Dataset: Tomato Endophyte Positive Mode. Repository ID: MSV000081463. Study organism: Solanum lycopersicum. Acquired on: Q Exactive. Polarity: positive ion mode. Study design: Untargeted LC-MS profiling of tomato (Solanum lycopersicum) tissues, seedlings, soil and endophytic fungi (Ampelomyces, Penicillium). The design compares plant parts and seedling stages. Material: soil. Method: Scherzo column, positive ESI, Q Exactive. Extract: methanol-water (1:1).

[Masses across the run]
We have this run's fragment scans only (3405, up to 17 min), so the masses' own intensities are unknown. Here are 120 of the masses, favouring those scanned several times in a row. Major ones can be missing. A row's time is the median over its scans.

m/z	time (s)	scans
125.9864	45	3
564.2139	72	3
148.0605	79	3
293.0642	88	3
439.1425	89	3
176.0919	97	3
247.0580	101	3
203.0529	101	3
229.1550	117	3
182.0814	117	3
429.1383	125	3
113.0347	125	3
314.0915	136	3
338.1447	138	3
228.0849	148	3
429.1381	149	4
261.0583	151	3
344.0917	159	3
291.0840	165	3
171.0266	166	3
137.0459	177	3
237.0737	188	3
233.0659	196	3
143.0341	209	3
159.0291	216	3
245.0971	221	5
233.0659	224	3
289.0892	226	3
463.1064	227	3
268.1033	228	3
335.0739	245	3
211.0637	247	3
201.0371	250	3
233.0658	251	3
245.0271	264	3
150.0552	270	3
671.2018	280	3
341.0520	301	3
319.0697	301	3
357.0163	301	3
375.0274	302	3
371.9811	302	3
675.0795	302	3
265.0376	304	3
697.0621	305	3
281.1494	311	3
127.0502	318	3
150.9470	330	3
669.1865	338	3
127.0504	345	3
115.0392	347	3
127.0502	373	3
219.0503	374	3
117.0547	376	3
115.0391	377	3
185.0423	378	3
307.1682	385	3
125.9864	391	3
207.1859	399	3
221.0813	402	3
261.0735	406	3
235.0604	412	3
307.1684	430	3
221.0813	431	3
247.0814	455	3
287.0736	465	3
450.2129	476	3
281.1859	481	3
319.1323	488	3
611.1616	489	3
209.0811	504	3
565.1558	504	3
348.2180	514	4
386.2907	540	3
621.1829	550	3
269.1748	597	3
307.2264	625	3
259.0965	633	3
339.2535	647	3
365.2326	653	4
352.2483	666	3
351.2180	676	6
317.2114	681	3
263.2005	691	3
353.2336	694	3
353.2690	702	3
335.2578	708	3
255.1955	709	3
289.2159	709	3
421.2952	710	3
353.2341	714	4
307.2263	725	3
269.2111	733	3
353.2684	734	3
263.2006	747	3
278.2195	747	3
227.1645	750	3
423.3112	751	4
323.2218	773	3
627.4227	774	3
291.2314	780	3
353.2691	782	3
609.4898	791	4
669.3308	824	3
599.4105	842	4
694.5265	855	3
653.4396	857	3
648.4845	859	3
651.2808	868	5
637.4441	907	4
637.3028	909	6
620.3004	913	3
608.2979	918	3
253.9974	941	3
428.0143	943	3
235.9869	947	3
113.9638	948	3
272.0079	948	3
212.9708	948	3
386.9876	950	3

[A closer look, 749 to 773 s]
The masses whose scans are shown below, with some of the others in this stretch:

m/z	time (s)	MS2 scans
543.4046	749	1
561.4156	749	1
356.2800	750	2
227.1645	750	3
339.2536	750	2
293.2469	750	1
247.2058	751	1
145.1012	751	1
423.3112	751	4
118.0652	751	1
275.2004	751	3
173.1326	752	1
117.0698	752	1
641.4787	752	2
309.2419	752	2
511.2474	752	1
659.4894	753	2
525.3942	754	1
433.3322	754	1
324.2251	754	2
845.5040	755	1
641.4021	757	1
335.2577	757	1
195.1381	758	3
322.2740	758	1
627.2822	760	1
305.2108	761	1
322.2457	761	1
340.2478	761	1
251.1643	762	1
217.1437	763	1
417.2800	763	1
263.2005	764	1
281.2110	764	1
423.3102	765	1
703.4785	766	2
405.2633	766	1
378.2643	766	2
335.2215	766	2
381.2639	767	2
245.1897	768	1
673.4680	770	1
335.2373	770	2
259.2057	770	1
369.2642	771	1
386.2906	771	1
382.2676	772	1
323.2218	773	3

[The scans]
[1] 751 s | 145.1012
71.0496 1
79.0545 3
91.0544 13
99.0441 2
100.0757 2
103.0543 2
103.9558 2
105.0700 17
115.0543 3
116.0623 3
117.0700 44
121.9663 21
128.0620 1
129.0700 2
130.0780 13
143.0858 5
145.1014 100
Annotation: Composition C11H13+; not identified further.
Fragment ions: m/z 79.0545 C6H7+; m/z 91.0544 C7H7+; m/z 105.0700 C8H9+; m/z 115.0543 C9H7+; m/z 117.0700 C9H9+; m/z 129.0700 C10H9+; m/z 130.0780 C10H10+•; m/z 145.1014 C11H13+ precursor

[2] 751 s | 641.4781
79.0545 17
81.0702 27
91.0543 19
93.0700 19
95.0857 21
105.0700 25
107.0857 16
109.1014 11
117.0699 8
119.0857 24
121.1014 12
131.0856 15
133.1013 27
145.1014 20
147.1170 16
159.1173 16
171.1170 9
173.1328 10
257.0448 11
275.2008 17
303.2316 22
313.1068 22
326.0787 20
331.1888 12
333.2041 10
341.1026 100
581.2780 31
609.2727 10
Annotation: Composition C40H65O6+; not identified further.
Fragment ions: m/z 79.0545 C6H7+; m/z 81.0702 C6H9+; m/z 91.0543 C7H7+; m/z 93.0700 C7H9+; m/z 95.0857 C7H11+; m/z 105.0700 C8H9+; m/z 107.0857 C8H11+; m/z 109.1014 C8H13+; m/z 117.0699 C9H9+; m/z 119.0857 C9H11+; m/z 121.1014 C9H13+; m/z 131.0856 C10H11+; m/z 133.1013 C10H13+; m/z 145.1014 C11H13+; m/z 147.1170 C11H15+; m/z 159.1173 C12H15+; m/z 171.1170 C13H15+; m/z 173.1328 C13H17+; m/z 257.0448 C14H9O5+; m/z 275.2008 C18H27O2+; m/z 303.2316 C20H31O2+; m/z 313.1068 C18H17O5+

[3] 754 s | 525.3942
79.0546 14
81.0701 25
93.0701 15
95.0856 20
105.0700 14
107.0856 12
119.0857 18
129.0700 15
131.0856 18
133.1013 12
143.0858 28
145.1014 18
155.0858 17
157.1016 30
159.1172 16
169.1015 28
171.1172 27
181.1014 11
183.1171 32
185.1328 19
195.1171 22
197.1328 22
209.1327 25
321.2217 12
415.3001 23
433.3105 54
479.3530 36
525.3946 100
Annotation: Ion formula probably C34H53O4+.
Fragment ions: m/z 79.0546 C6H7+; m/z 81.0701 C6H9+; m/z 93.0701 C7H9+; m/z 95.0856 C7H11+; m/z 105.0700 C8H9+; m/z 107.0856 C8H11+; m/z 119.0857 C9H11+; m/z 129.0700 C10H9+; m/z 131.0856 C10H11+; m/z 133.1013 C10H13+; m/z 143.0858 C11H11+; m/z 145.1014 C11H13+; m/z 155.0858 C12H11+; m/z 157.1016 C12H13+; m/z 159.1172 C12H15+; m/z 169.1015 C13H13+; m/z 171.1172 C13H15+; m/z 181.1014 C14H13+; m/z 183.1171 C14H15+; m/z 185.1328 C14H17+; m/z 195.1171 C15H15+; m/z 197.1328 C15H17+; m/z 209.1327 C16H17+; m/z 321.2217 C23H29O+; m/z 479.3530 C32H47O3+; m/z 525.3946 C34H53O4+ precursor

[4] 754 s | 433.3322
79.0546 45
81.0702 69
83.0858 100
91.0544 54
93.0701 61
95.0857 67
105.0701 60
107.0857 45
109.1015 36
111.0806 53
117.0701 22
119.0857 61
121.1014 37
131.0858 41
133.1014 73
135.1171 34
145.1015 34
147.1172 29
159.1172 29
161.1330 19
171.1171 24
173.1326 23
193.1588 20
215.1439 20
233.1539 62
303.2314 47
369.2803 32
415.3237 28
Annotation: Composition C27H45O4+; not identified further.
Fragment ions: m/z 79.0546 C6H7+; m/z 81.0702 C6H9+; m/z 83.0858 C6H11+; m/z 91.0544 C7H7+; m/z 93.0701 C7H9+; m/z 95.0857 C7H11+; m/z 105.0701 C8H9+; m/z 107.0857 C8H11+; m/z 109.1015 C8H13+; m/z 111.0806 C7H11O+; m/z 117.0701 C9H9+; m/z 119.0857 C9H11+; m/z 121.1014 C9H13+; m/z 131.0858 C10H11+; m/z 133.1014 C10H13+; m/z 135.1171 C10H15+; m/z 145.1015 C11H13+; m/z 147.1172 C11H15+; m/z 159.1172 C12H15+; m/z 161.1330 C12H17+; m/z 171.1171 C13H15+; m/z 173.1326 C13H17+; m/z 193.1588 C13H21O+; m/z 215.1439 C15H19O+; m/z 233.1539 C15H21O2+; m/z 303.2314 C20H31O2+; m/z 369.2803 C25H37O2+

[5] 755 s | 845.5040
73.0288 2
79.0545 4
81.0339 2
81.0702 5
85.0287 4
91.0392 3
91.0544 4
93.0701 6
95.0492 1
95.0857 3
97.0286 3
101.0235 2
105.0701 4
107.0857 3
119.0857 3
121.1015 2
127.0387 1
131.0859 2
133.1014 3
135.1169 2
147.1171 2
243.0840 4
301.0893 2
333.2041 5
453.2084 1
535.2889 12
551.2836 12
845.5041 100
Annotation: Fragments with one fitting formula: 147.1171 C11H15+, 135.1169 C10H15+, 133.1014 C10H13+, 131.0859 C10H11+, 121.1015 C9H13+, 119.0857 C9H11+, 107.0857 C8H11+, 105.0701 C8H9+, 101.0235 C4H5O3+, 97.0286 C5H5O2+, 95.0857 C7H11+, 95.0492 C6H7O+, 93.0701 C7H9+, 91.0544 C7H7+, 91.0392 C3H7O3+, 85.0287 C4H5O2+, 81.0702 C6H9+, 81.0339 C5H5O+, 79.0545 C6H7+, 73.0288 C3H5O2+.

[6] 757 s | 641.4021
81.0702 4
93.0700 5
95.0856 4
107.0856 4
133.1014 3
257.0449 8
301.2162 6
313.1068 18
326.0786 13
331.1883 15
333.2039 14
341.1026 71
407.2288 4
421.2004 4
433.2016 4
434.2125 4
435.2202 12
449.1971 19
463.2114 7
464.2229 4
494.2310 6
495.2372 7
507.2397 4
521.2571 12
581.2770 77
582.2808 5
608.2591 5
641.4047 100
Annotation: Ion formula probably C36H58NaO8+.

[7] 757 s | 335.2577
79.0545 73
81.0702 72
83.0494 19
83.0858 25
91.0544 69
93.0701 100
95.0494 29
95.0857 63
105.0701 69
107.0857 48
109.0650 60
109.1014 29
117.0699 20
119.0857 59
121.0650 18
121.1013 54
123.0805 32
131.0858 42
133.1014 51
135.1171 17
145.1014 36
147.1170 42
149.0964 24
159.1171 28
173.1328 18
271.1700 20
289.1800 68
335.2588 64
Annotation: A weak lead: MG 18:3, C21H36O4, [M+H-H2O]+.
Fragment ions: m/z 79.0545 C6H7+; m/z 81.0702 C6H9+; m/z 83.0494 C5H7O+; m/z 83.0858 C6H11+; m/z 91.0544 C7H7+; m/z 93.0701 C7H9+; m/z 95.0494 C6H7O+; m/z 95.0857 C7H11+; m/z 105.0701 C8H9+; m/z 107.0857 C8H11+; m/z 109.0650 C7H9O+; m/z 109.1014 C8H13+; m/z 117.0699 C9H9+; m/z 119.0857 C9H11+; m/z 121.0650 C8H9O+; m/z 121.1013 C9H13+; m/z 123.0805 C8H11O+; m/z 131.0858 C10H11+; m/z 133.1014 C10H13+; m/z 135.1171 C10H15+; m/z 145.1014 C11H13+; m/z 147.1170 C11H15+; m/z 149.0964 C10H13O+; m/z 159.1171 C12H15+; m/z 173.1328 C13H17+; m/z 335.2588 C21H35O3+ precursor

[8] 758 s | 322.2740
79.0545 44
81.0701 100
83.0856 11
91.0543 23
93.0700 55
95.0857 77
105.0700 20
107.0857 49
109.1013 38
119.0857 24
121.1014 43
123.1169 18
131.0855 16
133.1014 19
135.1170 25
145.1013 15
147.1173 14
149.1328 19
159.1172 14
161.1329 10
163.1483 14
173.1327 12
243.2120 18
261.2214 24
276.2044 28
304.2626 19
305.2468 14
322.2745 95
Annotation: A weak lead: NAE 18:3, C20H35NO2, [M+H]+.
Fragment ions: m/z 79.0545 C6H7+; m/z 81.0701 C6H9+; m/z 83.0856 C6H11+; m/z 91.0543 C7H7+; m/z 93.0700 C7H9+; m/z 95.0857 C7H11+; m/z 105.0700 C8H9+; m/z 107.0857 C8H11+; m/z 109.1013 C8H13+; m/z 119.0857 C9H11+; m/z 121.1014 C9H13+; m/z 123.1169 C9H15+; m/z 131.0855 C10H11+; m/z 133.1014 C10H13+; m/z 135.1170 C10H15+; m/z 145.1013 C11H13+; m/z 147.1173 C11H15+; m/z 149.1328 C11H17+; m/z 159.1172 C12H15+; m/z 161.1329 C12H17+; m/z 163.1483 C12H19+; m/z 173.1327 C13H17+; m/z 243.2120 C18H27+; m/z 261.2214 C18H29O+; m/z 304.2626 C20H34NO+; m/z 305.2468 C20H33O2+; m/z 322.2745 C20H36NO2+ precursor

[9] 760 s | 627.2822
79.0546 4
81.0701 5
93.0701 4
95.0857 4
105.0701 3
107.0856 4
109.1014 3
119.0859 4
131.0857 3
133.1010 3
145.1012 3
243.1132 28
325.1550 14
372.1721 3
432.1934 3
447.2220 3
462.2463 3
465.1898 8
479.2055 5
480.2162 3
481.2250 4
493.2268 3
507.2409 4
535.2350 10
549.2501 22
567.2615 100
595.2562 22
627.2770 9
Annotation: Ion C35H39N4O7+, likely [M+H]+ of C35H38N4O7; structure open.
Fragment ions: m/z 81.0701 C6H9+; m/z 243.1132 C14H15N2O2+; m/z 325.1550 C19H21N2O3+; m/z 535.2350 C32H31N4O4+; m/z 549.2501 C33H33N4O4+; m/z 567.2615 C33H35N4O5+; m/z 595.2562 C34H35N4O6+; m/z 627.2770 C35H39N4O7+ precursor
Candidates for C35H38N4O7 [M+H]+, with the chance of each: C=CC1=C(C)C(=CC2=NC(=C3c4[nH]c(Cc5[nH]c(C=O)c(C)c5CC)c(C)c4C(=O)C3C(=O)OC)C(CCC(=O)O)C2C)NC1=O 0.15; CCC1c2cc3[nH]c4c(c3C)C(=O)C(O)(C(=O)OC)c4c3nc(cc4[nH]c(cc(n2)C1C)c(C(C)=O)c4C)C(C)C3CCC(=O)O 0.03; other 0.82

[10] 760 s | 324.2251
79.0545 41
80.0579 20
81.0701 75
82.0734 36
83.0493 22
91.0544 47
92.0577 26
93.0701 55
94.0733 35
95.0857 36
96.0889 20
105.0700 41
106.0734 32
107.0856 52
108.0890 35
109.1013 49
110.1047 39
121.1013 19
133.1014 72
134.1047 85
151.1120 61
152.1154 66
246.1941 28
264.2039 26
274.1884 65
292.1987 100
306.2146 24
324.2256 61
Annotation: Composition C19H31O4+; not identified further. The selected precursor is its M+1 isotope peak.

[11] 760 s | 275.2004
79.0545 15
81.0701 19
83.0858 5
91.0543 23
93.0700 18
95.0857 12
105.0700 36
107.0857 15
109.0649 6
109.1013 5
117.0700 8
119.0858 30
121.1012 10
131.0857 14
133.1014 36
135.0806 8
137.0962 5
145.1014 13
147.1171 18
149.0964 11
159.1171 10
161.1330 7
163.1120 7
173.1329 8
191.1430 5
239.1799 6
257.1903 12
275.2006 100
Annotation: Composition C18H27O2+; not identified further.
Fragment ions: m/z 79.0545 C6H7+; m/z 81.0701 C6H9+; m/z 83.0858 C6H11+; m/z 91.0543 C7H7+; m/z 93.0700 C7H9+; m/z 95.0857 C7H11+; m/z 105.0700 C8H9+; m/z 107.0857 C8H11+; m/z 109.0649 C7H9O+; m/z 109.1013 C8H13+; m/z 117.0700 C9H9+; m/z 119.0858 C9H11+; m/z 121.1012 C9H13+; m/z 131.0857 C10H11+; m/z 133.1014 C10H13+; m/z 135.0806 C9H11O+; m/z 137.0962 C9H13O+; m/z 145.1014 C11H13+; m/z 147.1171 C11H15+; m/z 149.0964 C10H13O+; m/z 159.1171 C12H15+; m/z 161.1330 C12H17+; m/z 163.1120 C11H15O+; m/z 173.1329 C13H17+; m/z 191.1430 C13H19O+; m/z 239.1799 C18H23+; m/z 257.1903 C18H25O+; m/z 275.2006 C18H27O2+ precursor

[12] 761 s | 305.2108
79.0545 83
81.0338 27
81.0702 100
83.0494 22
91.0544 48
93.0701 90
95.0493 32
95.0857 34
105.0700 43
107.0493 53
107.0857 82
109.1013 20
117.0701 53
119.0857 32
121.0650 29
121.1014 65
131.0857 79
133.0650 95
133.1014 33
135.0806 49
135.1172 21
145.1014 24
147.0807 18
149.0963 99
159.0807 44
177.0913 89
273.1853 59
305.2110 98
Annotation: Composition C19H29O3+; not identified further.
Fragment ions: m/z 79.0545 C6H7+; m/z 81.0338 C5H5O+; m/z 81.0702 C6H9+; m/z 83.0494 C5H7O+; m/z 91.0544 C7H7+; m/z 93.0701 C7H9+; m/z 95.0493 C6H7O+; m/z 95.0857 C7H11+; m/z 105.0700 C8H9+; m/z 107.0493 C7H7O+; m/z 107.0857 C8H11+; m/z 109.1013 C8H13+; m/z 117.0701 C9H9+; m/z 119.0857 C9H11+; m/z 121.0650 C8H9O+; m/z 121.1014 C9H13+; m/z 131.0857 C10H11+; m/z 133.0650 C9H9O+; m/z 133.1014 C10H13+; m/z 135.0806 C9H11O+; m/z 135.1172 C10H15+; m/z 145.1014 C11H13+; m/z 147.0807 C10H11O+; m/z 149.0963 C10H13O+; m/z 159.0807 C11H11O+; m/z 177.0913 C11H13O2+; m/z 273.1853 C18H25O2+; m/z 305.2110 C19H29O3+ precursor

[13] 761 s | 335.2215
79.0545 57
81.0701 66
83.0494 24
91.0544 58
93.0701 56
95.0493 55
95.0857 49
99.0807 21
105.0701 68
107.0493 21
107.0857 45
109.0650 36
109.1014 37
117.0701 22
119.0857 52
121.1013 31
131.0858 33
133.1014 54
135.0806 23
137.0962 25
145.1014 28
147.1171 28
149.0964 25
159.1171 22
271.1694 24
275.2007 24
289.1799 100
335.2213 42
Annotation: Composition C20H31O4+; not identified further.
Fragment ions: m/z 79.0545 C6H7+; m/z 81.0701 C6H9+; m/z 83.0494 C5H7O+; m/z 91.0544 C7H7+; m/z 93.0701 C7H9+; m/z 95.0493 C6H7O+; m/z 95.0857 C7H11+; m/z 99.0807 C6H11O+; m/z 105.0701 C8H9+; m/z 107.0493 C7H7O+; m/z 107.0857 C8H11+; m/z 109.0650 C7H9O+; m/z 109.1014 C8H13+; m/z 117.0701 C9H9+; m/z 119.0857 C9H11+; m/z 121.1013 C9H13+; m/z 131.0858 C10H11+; m/z 133.1014 C10H13+; m/z 135.0806 C9H11O+; m/z 137.0962 C9H13O+; m/z 145.1014 C11H13+; m/z 147.1171 C11H15+; m/z 149.0964 C10H13O+; m/z 159.1171 C12H15+; m/z 271.1694 C18H23O2+; m/z 275.2007 C18H27O2+; m/z 289.1799 C18H25O3+; m/z 335.2213 C20H31O4+ precursor

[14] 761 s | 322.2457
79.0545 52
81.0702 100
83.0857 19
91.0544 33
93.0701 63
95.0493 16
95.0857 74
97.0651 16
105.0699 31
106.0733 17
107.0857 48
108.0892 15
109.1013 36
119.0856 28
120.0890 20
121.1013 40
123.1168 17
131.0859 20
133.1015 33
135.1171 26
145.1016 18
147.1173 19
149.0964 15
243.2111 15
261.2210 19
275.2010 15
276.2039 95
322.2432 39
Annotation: Ion formula probably C20H33O3+. The selected precursor is its M+1 isotope peak.

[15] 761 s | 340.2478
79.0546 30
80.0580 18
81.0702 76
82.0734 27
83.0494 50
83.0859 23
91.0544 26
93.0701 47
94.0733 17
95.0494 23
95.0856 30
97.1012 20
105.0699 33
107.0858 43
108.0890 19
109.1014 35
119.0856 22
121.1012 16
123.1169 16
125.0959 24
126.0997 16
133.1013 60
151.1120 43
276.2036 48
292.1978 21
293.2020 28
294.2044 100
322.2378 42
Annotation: Composition C19H34NO4+; not identified further.
Fragment ions: m/z 79.0546 C6H7+; m/z 81.0702 C6H9+; m/z 83.0494 C5H7O+; m/z 83.0859 C6H11+; m/z 91.0544 C7H7+; m/z 93.0701 C7H9+; m/z 95.0494 C6H7O+; m/z 95.0856 C7H11+; m/z 97.1012 C7H13+; m/z 105.0699 C8H9+; m/z 107.0858 C8H11+; m/z 109.1014 C8H13+; m/z 119.0856 C9H11+; m/z 121.1012 C9H13+; m/z 123.1169 C9H15+; m/z 125.0959 C8H13O+; m/z 133.1013 C10H13+; m/z 151.1120 C10H15O+; m/z 322.2378 C19H32NO3+

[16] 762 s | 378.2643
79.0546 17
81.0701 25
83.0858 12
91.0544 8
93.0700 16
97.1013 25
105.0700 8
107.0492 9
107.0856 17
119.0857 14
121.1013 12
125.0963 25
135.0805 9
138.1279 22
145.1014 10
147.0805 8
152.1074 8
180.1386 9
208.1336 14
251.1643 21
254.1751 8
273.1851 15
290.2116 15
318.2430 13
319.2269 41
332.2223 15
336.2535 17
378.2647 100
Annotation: Composition C22H36NO4+; not identified further.
Fragment ions: m/z 79.0546 C6H7+; m/z 81.0701 C6H9+; m/z 83.0858 C6H11+; m/z 91.0544 C7H7+; m/z 93.0700 C7H9+; m/z 97.1013 C7H13+; m/z 105.0700 C8H9+; m/z 107.0492 C7H7O+; m/z 107.0856 C8H11+; m/z 119.0857 C9H11+; m/z 121.1013 C9H13+; m/z 125.0963 C8H13O+; m/z 135.0805 C9H11O+; m/z 138.1279 C9H16N+; m/z 145.1014 C11H13+; m/z 147.0805 C10H11O+; m/z 152.1074 C9H14NO+; m/z 180.1386 C11H18NO+; m/z 208.1336 C12H18NO2+; m/z 251.1643 C15H23O3+; m/z 254.1751 C14H24NO3+; m/z 273.1851 C18H25O2+; m/z 290.2116 C18H28NO2+; m/z 318.2430 C20H32NO2+; m/z 319.2269 C20H31O3+; m/z 332.2223 C20H30NO3+; m/z 336.2535 C20H34NO3+; m/z 378.2647 C22H36NO4+ precursor

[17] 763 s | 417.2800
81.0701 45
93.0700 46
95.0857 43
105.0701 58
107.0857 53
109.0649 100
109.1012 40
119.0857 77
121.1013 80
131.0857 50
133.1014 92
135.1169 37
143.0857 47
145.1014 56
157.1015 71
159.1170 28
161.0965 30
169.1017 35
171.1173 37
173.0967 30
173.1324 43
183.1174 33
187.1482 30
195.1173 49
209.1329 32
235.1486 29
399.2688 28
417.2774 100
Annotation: Ion formula probably C29H37O2+.
Fragment ions: m/z 81.0701 C6H9+; m/z 93.0700 C7H9+; m/z 95.0857 C7H11+; m/z 105.0701 C8H9+; m/z 107.0857 C8H11+; m/z 109.0649 C7H9O+; m/z 109.1012 C8H13+; m/z 119.0857 C9H11+; m/z 121.1013 C9H13+; m/z 131.0857 C10H11+; m/z 133.1014 C10H13+; m/z 135.1169 C10H15+; m/z 143.0857 C11H11+; m/z 145.1014 C11H13+; m/z 157.1015 C12H13+; m/z 159.1170 C12H15+; m/z 161.0965 C11H13O+; m/z 169.1017 C13H13+; m/z 171.1173 C13H15+; m/z 173.0967 C12H13O+; m/z 173.1324 C13H17+; m/z 183.1174 C14H15+; m/z 187.1482 C14H19+; m/z 195.1173 C15H15+; m/z 209.1329 C16H17+; m/z 235.1486 C18H19+; m/z 399.2688 C29H35O+; m/z 417.2774 C29H37O2+ precursor

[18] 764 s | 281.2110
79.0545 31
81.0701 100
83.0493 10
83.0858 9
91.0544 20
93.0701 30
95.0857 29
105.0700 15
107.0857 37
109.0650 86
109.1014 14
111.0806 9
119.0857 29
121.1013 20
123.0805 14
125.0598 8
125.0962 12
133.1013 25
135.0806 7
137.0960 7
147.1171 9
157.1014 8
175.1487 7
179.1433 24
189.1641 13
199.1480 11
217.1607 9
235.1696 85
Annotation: Ion C17H29O3+, likely [M+H]+ of C17H28O3; structure open.
Fragment ions: m/z 79.0545 C6H7+; m/z 81.0701 C6H9+; m/z 83.0493 C5H7O+; m/z 83.0858 C6H11+; m/z 91.0544 C7H7+; m/z 93.0701 C7H9+; m/z 95.0857 C7H11+; m/z 105.0700 C8H9+; m/z 107.0857 C8H11+; m/z 109.0650 C7H9O+; m/z 109.1014 C8H13+; m/z 111.0806 C7H11O+; m/z 119.0857 C9H11+; m/z 121.1013 C9H13+; m/z 123.0805 C8H11O+; m/z 125.0598 C7H9O2+; m/z 125.0962 C8H13O+; m/z 133.1013 C10H13+; m/z 135.0806 C9H11O+; m/z 137.0960 C9H13O+; m/z 147.1171 C11H15+; m/z 175.1487 C13H19+; m/z 179.1433 C12H19O+; m/z 189.1641 C14H21+; m/z 199.1480 C15H19+; m/z 235.1696 C15H23O2+

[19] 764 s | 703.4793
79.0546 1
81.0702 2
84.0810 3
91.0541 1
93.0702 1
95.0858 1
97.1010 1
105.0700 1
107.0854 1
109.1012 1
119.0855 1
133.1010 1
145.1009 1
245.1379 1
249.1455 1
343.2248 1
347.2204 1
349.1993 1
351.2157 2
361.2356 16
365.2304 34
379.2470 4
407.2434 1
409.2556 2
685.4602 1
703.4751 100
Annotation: Fragments with one fitting formula: 84.0810 C5H10N+, 81.0702 C6H9+.

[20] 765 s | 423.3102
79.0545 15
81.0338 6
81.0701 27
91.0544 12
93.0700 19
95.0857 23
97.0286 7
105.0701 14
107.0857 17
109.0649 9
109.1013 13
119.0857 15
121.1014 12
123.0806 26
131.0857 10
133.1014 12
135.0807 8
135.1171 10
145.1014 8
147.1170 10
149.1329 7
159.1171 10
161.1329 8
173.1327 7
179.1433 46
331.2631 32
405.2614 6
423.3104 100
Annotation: Ion C25H43O5+, likely [M+H]+ of C25H42O5; structure open.
Fragment ions: m/z 79.0545 C6H7+; m/z 81.0338 C5H5O+; m/z 81.0701 C6H9+; m/z 91.0544 C7H7+; m/z 93.0700 C7H9+; m/z 95.0857 C7H11+; m/z 97.0286 C5H5O2+; m/z 105.0701 C8H9+; m/z 107.0857 C8H11+; m/z 109.0649 C7H9O+; m/z 109.1013 C8H13+; m/z 119.0857 C9H11+; m/z 121.1014 C9H13+; m/z 123.0806 C8H11O+; m/z 131.0857 C10H11+; m/z 133.1014 C10H13+; m/z 135.0807 C9H11O+; m/z 135.1171 C10H15+; m/z 145.1014 C11H13+; m/z 147.1170 C11H15+; m/z 149.1329 C11H17+; m/z 159.1171 C12H15+; m/z 161.1329 C12H17+; m/z 173.1327 C13H17+; m/z 179.1433 C12H19O+; m/z 331.2631 C22H35O2+; m/z 423.3104 C25H43O5+ precursor
Candidates for C25H42O5 [M+H]+, with the chance of each: CCCCCc1oc(C=CCCCCCCCCC(=O)OCC(O)CO)c(C)c1C (in silico) 0.16; other 0.84

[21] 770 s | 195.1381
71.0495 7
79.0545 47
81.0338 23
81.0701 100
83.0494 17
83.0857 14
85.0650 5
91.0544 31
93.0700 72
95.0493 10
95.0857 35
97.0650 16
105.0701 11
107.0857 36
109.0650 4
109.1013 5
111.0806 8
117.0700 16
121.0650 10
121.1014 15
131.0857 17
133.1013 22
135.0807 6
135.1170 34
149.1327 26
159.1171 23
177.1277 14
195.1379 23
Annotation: Composition C12H19O2+; not identified further. Possibly formed in the source.
Fragment ions: m/z 71.0495 C4H7O+; m/z 79.0545 C6H7+; m/z 81.0338 C5H5O+; m/z 81.0701 C6H9+; m/z 83.0494 C5H7O+; m/z 83.0857 C6H11+; m/z 85.0650 C5H9O+; m/z 91.0544 C7H7+; m/z 93.0700 C7H9+; m/z 95.0493 C6H7O+; m/z 95.0857 C7H11+; m/z 97.0650 C6H9O+; m/z 105.0701 C8H9+; m/z 107.0857 C8H11+; m/z 109.0650 C7H9O+; m/z 109.1013 C8H13+; m/z 111.0806 C7H11O+; m/z 117.0700 C9H9+; m/z 121.0650 C8H9O+; m/z 121.1014 C9H13+; m/z 131.0857 C10H11+; m/z 133.1013 C10H13+; m/z 135.0807 C9H11O+; m/z 135.1170 C10H15+; m/z 149.1327 C11H17+; m/z 159.1171 C12H15+; m/z 177.1277 C12H17O+; m/z 195.1379 C12H19O2+ precursor

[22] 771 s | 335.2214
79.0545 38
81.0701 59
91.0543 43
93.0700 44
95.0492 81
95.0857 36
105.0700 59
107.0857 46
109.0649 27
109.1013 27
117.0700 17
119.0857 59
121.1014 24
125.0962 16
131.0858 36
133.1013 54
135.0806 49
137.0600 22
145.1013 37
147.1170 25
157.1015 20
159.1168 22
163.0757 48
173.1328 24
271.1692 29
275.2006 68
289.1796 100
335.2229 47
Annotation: Composition C20H31O4+; not identified further.
Fragment ions: m/z 79.0545 C6H7+; m/z 81.0701 C6H9+; m/z 91.0543 C7H7+; m/z 93.0700 C7H9+; m/z 95.0492 C6H7O+; m/z 95.0857 C7H11+; m/z 105.0700 C8H9+; m/z 107.0857 C8H11+; m/z 109.0649 C7H9O+; m/z 109.1013 C8H13+; m/z 117.0700 C9H9+; m/z 119.0857 C9H11+; m/z 121.1014 C9H13+; m/z 125.0962 C8H13O+; m/z 131.0858 C10H11+; m/z 133.1013 C10H13+; m/z 135.0806 C9H11O+; m/z 137.0600 C8H9O2+; m/z 145.1013 C11H13+; m/z 147.1170 C11H15+; m/z 157.1015 C12H13+; m/z 159.1168 C12H15+; m/z 163.0757 C10H11O2+; m/z 173.1328 C13H17+; m/z 271.1692 C18H23O2+; m/z 275.2006 C18H27O2+; m/z 289.1796 C18H25O3+; m/z 335.2229 C20H31O4+ precursor

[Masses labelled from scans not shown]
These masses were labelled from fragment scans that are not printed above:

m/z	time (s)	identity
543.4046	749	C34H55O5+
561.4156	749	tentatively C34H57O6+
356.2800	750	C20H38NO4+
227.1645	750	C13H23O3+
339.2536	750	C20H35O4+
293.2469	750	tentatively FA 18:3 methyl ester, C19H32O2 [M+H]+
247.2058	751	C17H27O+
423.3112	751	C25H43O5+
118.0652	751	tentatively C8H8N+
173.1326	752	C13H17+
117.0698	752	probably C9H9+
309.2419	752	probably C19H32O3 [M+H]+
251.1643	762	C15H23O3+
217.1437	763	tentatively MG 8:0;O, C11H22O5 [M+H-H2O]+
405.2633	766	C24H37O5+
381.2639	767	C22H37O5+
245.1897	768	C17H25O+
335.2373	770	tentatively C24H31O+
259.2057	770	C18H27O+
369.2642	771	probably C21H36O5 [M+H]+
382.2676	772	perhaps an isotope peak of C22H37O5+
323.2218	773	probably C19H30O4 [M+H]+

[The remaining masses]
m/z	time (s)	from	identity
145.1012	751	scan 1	C11H13+
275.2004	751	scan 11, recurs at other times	C18H27O2+ (perhaps background, or a peak's tail)
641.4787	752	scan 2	C40H65O6+
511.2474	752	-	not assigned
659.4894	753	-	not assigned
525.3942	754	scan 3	tentatively C34H53O4+
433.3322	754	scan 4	C27H45O4+
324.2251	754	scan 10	perhaps an isotope peak of C19H31O4+
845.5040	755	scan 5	not assigned
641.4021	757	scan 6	tentatively C36H58NaO8+
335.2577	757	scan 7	tentatively MG 18:3, C21H36O4 [M+H-H2O]+
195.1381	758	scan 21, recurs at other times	C12H19O2+ (perhaps background, or a peak's tail)
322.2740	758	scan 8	tentatively NAE 18:3, C20H35NO2 [M+H]+
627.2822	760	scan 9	probably C35H38N4O7 [M+H]+
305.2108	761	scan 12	C19H29O3+
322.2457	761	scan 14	perhaps an isotope peak of C20H33O3+
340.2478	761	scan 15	C19H34NO4+
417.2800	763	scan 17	tentatively C29H37O2+
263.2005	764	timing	probably [M+H-H2O]+ of the molecule that gives 281.2110 (C17H28O3)
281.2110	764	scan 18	probably C17H28O3 [M+H]+
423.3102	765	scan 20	probably C25H42O5 [M+H]+
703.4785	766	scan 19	not assigned
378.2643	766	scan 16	C22H36NO4+
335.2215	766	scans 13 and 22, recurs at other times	C20H31O4+ (perhaps background, or a peak's tail)
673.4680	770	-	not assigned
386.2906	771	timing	probably [M+NH4]+ of the molecule that gives 369.2642 (C21H36O5)

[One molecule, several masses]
- At 764 s, 2 masses probably come from one molecule, C17H28O3: 281.2110 [M+H]+ and 263.2005 [M+H-H2O]+.
- At 771 s, 2 masses probably come from one molecule, C21H36O5: 369.2642 [M+H]+ and 386.2906 [M+NH4]+.